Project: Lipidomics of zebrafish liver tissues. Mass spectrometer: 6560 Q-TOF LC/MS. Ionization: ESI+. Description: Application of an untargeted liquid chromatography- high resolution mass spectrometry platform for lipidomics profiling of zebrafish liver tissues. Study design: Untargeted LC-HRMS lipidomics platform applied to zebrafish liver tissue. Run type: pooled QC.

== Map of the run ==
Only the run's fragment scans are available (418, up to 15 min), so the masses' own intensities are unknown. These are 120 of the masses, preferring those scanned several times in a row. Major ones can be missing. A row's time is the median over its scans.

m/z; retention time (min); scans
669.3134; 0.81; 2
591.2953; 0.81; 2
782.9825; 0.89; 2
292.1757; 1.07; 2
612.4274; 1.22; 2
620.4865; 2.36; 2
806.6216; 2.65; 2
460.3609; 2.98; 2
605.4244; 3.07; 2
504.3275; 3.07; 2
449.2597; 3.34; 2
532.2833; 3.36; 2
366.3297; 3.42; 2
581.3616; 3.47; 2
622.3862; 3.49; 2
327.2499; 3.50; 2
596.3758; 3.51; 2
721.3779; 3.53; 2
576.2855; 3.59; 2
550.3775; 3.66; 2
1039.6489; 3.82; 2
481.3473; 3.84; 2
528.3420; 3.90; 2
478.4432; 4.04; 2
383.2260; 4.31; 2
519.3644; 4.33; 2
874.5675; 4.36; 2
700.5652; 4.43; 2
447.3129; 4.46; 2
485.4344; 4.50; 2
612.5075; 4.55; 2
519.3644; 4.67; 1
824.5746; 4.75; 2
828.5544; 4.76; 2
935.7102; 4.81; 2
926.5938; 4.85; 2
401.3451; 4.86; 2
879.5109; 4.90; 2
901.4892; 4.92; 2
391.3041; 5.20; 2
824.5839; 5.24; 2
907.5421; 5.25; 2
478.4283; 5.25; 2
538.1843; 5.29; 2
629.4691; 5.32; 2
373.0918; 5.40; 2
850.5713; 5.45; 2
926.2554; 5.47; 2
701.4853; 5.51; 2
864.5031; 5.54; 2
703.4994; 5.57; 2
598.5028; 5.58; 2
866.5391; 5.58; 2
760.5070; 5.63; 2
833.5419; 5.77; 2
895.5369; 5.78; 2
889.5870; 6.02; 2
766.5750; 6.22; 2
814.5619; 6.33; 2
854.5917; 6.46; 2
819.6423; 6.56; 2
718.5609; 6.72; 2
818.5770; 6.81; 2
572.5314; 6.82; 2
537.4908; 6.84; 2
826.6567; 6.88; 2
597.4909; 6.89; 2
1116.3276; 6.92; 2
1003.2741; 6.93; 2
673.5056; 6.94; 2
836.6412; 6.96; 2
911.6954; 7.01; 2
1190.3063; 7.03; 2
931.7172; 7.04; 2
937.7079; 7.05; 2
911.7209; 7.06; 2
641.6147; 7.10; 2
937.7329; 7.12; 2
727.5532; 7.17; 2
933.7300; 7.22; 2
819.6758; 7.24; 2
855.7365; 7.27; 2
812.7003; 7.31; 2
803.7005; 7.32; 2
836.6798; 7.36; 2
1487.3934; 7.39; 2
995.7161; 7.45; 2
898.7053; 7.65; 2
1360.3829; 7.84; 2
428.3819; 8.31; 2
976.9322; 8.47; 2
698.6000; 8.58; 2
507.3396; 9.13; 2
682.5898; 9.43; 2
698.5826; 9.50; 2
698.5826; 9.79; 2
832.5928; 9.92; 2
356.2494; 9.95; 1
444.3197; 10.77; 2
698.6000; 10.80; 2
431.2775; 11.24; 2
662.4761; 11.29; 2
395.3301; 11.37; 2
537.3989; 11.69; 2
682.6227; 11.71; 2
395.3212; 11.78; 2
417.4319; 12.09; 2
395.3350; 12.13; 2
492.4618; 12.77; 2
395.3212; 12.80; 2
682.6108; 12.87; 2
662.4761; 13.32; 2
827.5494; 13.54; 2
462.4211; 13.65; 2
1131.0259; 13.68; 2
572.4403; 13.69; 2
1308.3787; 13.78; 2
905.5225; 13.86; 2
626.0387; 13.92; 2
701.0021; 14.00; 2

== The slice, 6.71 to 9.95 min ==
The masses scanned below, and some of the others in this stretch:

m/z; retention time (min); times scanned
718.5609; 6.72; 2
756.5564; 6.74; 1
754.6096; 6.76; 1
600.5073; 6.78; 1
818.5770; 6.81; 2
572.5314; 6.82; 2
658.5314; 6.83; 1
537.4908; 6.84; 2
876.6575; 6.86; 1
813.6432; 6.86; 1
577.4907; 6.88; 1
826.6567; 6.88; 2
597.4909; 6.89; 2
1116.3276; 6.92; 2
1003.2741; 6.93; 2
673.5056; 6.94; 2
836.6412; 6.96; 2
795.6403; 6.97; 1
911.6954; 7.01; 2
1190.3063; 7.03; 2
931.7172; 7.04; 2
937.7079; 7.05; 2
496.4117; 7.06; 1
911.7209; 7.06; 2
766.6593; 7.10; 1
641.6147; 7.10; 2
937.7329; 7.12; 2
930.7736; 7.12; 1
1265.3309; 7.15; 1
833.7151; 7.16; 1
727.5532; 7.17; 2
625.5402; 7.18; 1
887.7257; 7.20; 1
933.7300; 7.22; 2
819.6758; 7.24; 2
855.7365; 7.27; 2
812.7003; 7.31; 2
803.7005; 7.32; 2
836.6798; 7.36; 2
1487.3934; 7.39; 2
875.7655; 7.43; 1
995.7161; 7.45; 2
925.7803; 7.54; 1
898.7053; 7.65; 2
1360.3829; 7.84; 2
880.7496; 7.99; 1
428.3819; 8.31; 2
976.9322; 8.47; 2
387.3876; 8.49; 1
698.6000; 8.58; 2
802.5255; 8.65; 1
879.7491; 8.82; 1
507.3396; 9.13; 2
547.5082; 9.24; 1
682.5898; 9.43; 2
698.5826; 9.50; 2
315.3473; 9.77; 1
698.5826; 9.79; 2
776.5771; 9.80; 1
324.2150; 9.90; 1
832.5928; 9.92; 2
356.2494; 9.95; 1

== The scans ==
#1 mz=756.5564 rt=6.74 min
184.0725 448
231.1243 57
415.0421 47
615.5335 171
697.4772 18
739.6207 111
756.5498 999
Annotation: Ion formula probably C42H79NO8P+. Confidence 0.57.
Assigned peaks: 756.5498 C42H79NO8P+ (precursor); 697.4772 C39H70O8P+ loss of C3H9N; 615.5335 C40H71O4+ loss of C2H8NO4P; 231.1243 C14H17NO2+•; 184.0725 C5H15NO4P+

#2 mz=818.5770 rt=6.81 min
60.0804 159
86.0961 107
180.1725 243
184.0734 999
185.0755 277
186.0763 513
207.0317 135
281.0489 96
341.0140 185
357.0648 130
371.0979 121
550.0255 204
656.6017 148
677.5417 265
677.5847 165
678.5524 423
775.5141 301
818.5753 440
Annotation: Ion formula probably C47H81NO8P+. Confidence 0.74. Class: Glycerophospholipids.
Assigned peaks: 818.5753 C47H81NO8P+ (precursor); 775.5141 C44H74NO8P+•; 677.5847 C46H77O3+ loss of CH4NO5P; 186.0763 C8H12NO4+; 184.0734 C5H15NO4P+; 86.0961 C5H12N+; 60.0804 C3H10N+

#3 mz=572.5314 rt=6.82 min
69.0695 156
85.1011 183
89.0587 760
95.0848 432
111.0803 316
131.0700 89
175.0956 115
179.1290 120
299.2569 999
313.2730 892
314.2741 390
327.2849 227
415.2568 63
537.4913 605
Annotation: Lipid: DG 15:0_16:0 (C34H66O5, [M+NH4]+).
Assigned peaks: 313.2730 C19H37O3+; 299.2569 C18H35O3+; 175.0956 C8H15O4+; 131.0700 C6H11O3+; 111.0803 C7H11O+; 95.0848 C7H11+; 85.1011 C6H13+; 69.0695 C5H9+

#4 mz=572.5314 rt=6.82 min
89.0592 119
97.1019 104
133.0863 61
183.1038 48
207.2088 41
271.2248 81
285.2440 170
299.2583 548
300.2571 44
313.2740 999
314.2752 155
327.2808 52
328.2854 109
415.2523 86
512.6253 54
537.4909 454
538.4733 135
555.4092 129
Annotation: DG 15:0_16:0, C34H66O5, [M+NH4]+; diacylglycerol by its class-specific fragments.
Assigned peaks: 328.2854 C19H38NO3+; 313.2740 C19H37O3+; 299.2583 C18H35O3+; 271.2248 C16H31O3+; 97.1019 C7H13+

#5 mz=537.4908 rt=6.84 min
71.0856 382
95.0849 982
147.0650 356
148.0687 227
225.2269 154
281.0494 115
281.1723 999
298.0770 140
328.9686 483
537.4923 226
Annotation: Small ions: 95.0849 C7H11+, 71.0856 C5H11+. Formula: undetermined. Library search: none.

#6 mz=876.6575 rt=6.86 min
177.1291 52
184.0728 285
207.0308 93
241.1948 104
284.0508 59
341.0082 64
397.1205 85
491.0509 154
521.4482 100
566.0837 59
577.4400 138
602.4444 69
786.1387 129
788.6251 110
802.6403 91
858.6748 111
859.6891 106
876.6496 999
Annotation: Precursor ion composition C51H91NO8P+; no structure assigned.
Assigned peaks: 876.6496 C51H91NO8P+ (precursor); 577.4400 C35H62O4P+; 241.1948 C18H25+; 184.0728 C5H15NO4P+

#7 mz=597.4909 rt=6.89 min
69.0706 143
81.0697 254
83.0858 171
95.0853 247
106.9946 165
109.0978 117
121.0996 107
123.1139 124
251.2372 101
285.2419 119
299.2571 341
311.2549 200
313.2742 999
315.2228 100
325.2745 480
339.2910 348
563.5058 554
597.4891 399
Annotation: Small ions: 95.0853 C7H11+, 83.0858 C6H11+, 81.0697 C6H9+, 69.0706 C5H9+. Formula: undetermined. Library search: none.

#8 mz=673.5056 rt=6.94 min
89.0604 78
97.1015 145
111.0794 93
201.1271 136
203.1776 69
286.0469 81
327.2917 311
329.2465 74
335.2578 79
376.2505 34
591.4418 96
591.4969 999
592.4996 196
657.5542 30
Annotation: Small ions: 97.1015 C7H13+, 89.0604 C4H9O2+. Formula: undetermined. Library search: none.

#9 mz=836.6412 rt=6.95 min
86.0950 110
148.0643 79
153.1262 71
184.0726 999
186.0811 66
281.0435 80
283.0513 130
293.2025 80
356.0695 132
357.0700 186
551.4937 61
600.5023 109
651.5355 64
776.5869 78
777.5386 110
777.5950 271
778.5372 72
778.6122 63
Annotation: A weak lead: PC O-40:7, C48H84NO7P, [M+NH4]+. The selected precursor is its M+1 isotope peak. Confidence 0.61.

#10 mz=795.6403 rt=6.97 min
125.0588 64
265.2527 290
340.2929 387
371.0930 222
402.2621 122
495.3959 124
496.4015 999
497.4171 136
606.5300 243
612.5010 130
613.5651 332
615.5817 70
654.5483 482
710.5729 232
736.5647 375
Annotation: Likely the lipid SM 39:1;O2 (C44H89N2O6P, [M+Na]+). Another ion of the same compound would help confirm this. Confidence 0.78.
Assigned peaks: 736.5647 C41H80NNaO6P+ loss of C3H9N; 265.2527 C18H33O+; 125.0588 C7H9O2+

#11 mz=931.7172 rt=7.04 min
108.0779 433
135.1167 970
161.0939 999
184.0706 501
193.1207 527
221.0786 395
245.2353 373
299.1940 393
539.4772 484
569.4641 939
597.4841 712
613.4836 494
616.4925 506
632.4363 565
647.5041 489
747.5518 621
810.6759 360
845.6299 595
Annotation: Small ions: 135.1167 C10H15+. Formula: undetermined. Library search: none.

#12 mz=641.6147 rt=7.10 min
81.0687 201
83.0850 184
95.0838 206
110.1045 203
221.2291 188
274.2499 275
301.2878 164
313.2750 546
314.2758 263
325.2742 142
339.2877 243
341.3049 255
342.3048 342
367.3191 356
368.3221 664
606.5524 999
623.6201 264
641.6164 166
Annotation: Small ions: 83.0850 C6H11+. Formula: undetermined. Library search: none.

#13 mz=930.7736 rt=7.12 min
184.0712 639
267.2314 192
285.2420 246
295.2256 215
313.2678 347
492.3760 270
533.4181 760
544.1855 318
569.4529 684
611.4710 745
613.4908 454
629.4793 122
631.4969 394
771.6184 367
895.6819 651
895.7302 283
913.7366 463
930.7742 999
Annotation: Precursor loses NH3 to 913.7366, H2O + NH3 to 895.7302. Formula: undetermined. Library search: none.

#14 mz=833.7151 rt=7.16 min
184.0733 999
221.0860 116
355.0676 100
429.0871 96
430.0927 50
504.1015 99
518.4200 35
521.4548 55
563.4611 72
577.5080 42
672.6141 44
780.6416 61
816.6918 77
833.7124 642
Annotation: Likely the lipid PC O-39:1 (C47H94NO7P, [M+NH4]+). Confidence 0.74.
Assigned peaks: 833.7124 C47H98N2O7P+ (precursor); 577.5080 C32H70N2O4P+; 184.0733 C5H15NO4P+

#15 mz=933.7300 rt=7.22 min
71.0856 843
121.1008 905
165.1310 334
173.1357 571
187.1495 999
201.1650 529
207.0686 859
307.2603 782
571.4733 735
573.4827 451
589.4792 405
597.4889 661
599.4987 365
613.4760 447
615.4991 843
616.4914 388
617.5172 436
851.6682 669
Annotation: Small ions: 121.1008 C9H13+, 71.0856 C5H11+. Formula: undetermined. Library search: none.

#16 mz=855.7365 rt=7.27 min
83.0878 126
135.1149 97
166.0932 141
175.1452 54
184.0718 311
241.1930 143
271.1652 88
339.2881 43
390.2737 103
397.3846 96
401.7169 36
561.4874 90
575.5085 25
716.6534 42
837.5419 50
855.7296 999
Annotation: sphingomyelin; SM 45:2;O2; C50H99N2O6P; [M+H]+. Sum composition; the individual chains are not resolved.
Assigned peaks: 855.7296 C50H100N2O6P+ (precursor); 397.3846 C29H49+; 339.2881 C21H39O3+

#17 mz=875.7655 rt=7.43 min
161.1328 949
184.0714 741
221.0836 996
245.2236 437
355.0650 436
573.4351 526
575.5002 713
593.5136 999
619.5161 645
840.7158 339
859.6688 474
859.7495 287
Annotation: Likely the lipid PC O-42:1 (C50H100NO7P, [M+NH4]+). Confidence 0.74.
Assigned peaks: 840.7158 C50H99NO6P+ loss of H2O + NH3; 619.5161 C34H72N2O5P+; 245.2236 C13H29N2O2+; 161.1328 C12H17+

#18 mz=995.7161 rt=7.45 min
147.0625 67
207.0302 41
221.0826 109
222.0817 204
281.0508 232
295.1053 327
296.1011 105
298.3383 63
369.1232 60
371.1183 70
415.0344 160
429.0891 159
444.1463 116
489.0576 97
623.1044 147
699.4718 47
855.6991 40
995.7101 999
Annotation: Ion formula probably C65H96NaO6+. Another ion of the same compound would help confirm this.

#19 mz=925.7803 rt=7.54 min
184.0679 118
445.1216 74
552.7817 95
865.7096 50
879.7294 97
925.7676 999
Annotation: Ion formula probably C54H106N2O7P+.

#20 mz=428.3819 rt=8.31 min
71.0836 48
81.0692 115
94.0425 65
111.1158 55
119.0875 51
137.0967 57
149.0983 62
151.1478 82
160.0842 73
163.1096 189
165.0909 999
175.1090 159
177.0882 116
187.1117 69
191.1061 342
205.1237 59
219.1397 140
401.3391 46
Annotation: Small ions: 151.1478 C11H19+, 137.0967 C9H13O+, 111.1158 C8H15+, 81.0692 C6H9+. Formula: undetermined. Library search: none.

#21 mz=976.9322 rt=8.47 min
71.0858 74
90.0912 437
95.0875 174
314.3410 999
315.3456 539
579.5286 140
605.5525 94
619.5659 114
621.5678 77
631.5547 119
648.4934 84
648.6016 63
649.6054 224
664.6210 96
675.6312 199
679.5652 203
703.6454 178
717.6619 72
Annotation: Ion formula C62H122NO6+; adduct and structure open. Confidence 0.98. Class: Glycerolipids.
Assigned peaks: 703.6454 C45H85NO4+•; 675.6312 C44H83O4+; 664.6210 C42H82NO4+; 619.5659 C40H75O4+; 605.5525 C39H73O4+; 314.3410 C20H44NO+; 71.0858 C5H11+

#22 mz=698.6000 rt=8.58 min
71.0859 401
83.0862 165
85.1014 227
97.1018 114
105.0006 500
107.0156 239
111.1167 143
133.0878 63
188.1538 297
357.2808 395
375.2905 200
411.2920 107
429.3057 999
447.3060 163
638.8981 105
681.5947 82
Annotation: Ion formula probably C41H80NO7+. This scan alone may not settle the call. Confidence 0.68.
Assigned peaks: 375.2905 C24H39O3+; 357.2808 C24H37O2+; 111.1167 C8H15+; 97.1018 C7H13+; 85.1014 C6H13+; 83.0862 C6H11+; 71.0859 C5H11+

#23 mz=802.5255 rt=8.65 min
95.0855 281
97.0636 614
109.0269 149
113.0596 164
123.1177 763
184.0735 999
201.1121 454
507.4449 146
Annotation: Small ions: 123.1177 C9H15+, 95.0855 C7H11+. Formula: undetermined. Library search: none.

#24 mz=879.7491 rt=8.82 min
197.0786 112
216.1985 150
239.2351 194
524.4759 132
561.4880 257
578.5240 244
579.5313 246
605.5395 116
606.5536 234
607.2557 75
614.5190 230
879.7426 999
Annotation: Ion formula probably C55H100NaO6+.
Assigned peaks: 879.7426 C55H100NaO6+ (precursor); 239.2351 C16H31O+; 197.0786 C8H14NaO4+

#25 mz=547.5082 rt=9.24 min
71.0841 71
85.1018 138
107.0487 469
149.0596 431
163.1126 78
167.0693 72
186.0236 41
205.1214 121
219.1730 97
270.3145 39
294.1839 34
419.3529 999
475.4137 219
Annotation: Small ions: 163.1126 C11H15O+, 85.1018 C6H13+. Formula: undetermined. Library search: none.

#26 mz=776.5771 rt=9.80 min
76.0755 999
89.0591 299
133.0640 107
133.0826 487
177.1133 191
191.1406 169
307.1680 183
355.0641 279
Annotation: Small ions: 89.0591 C4H9O2+, 76.0755 C3H10NO+. Often a marker: 89.0591 (polyethylene glycol unit); isomers are possible. Formula: undetermined. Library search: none.

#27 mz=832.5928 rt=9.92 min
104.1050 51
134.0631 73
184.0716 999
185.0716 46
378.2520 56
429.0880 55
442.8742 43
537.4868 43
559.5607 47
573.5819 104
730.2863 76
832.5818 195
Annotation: [M+H]+ of PC 40:7, C48H82NO8P (rule-based lipid annotation). Only the total of carbons and double bonds is known.
Assigned peaks: 832.5818 C48H83NO8P+ (precursor); 537.4868 C34H65O4+

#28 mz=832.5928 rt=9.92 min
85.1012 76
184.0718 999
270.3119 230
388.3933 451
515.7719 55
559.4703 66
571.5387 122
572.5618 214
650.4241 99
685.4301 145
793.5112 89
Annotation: Fragments are those of a phosphatidylcholine. Mass fits PC 40:7, C48H82NO8P, as [M+H]+. Only the total of carbons and double bonds is known.
Assigned peaks: 572.5618 C35H74NO4+; 559.4703 C36H63O4+; 388.3933 C27H50N+; 85.1012 C6H13+

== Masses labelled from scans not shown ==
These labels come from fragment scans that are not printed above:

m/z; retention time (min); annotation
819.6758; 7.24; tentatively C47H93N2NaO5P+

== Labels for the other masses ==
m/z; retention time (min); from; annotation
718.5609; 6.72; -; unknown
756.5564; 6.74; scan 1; tentatively C42H79NO8P+
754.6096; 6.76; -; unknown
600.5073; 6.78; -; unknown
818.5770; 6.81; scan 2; tentatively C47H81NO8P+
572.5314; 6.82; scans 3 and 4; DG 15:0_16:0, C34H66O5 [M+NH4]+
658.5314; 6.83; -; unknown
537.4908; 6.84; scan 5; unknown
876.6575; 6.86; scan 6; C51H91NO8P+
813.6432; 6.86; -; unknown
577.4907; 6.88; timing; probably [M+Na]+ of the molecule that gives 572.5314 (DG 15:0_16:0)
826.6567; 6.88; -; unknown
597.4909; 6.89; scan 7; unknown
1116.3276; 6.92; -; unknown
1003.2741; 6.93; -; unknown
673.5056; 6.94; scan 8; unknown
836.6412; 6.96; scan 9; perhaps an isotope peak of C48H88N2O7P+
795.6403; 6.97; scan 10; likely SM 39:1;O2, C44H89N2O6P [M+Na]+
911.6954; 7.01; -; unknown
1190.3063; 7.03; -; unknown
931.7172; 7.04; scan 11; unknown
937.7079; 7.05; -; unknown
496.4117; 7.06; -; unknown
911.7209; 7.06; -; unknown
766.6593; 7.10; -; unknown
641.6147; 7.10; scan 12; unknown
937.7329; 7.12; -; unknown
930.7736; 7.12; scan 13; unknown
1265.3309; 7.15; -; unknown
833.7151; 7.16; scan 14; likely PC O-39:1, C47H94NO7P [M+NH4]+
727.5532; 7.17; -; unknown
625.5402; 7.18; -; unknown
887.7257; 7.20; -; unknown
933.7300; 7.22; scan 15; unknown
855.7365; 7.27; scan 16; SM 45:2;O2, C50H99N2O6P [M+H]+
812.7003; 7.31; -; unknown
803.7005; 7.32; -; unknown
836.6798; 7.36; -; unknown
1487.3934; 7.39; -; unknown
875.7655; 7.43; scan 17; likely PC O-42:1, C50H100NO7P [M+NH4]+
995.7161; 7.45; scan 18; tentatively C65H96NaO6+
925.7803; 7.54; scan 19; tentatively C54H106N2O7P+
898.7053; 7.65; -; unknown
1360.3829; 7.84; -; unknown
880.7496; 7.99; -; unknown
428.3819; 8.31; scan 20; unknown
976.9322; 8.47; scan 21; C62H122NO6+
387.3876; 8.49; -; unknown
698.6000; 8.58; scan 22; tentatively C41H80NO7+
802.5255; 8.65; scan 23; unknown
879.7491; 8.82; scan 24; tentatively C55H100NaO6+
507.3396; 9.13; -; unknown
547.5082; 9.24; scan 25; unknown
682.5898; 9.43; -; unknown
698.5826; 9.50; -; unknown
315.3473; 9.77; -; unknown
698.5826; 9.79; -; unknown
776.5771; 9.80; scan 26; unknown
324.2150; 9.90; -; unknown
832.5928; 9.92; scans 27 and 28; PC 40:7, C48H82NO8P [M+H]+
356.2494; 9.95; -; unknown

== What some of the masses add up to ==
- At 6.82 min, 2 masses probably come from one molecule, DG 15:0_16:0 (C34H66O5): 572.5314 [M+NH4]+ and 577.4907 [M+Na]+.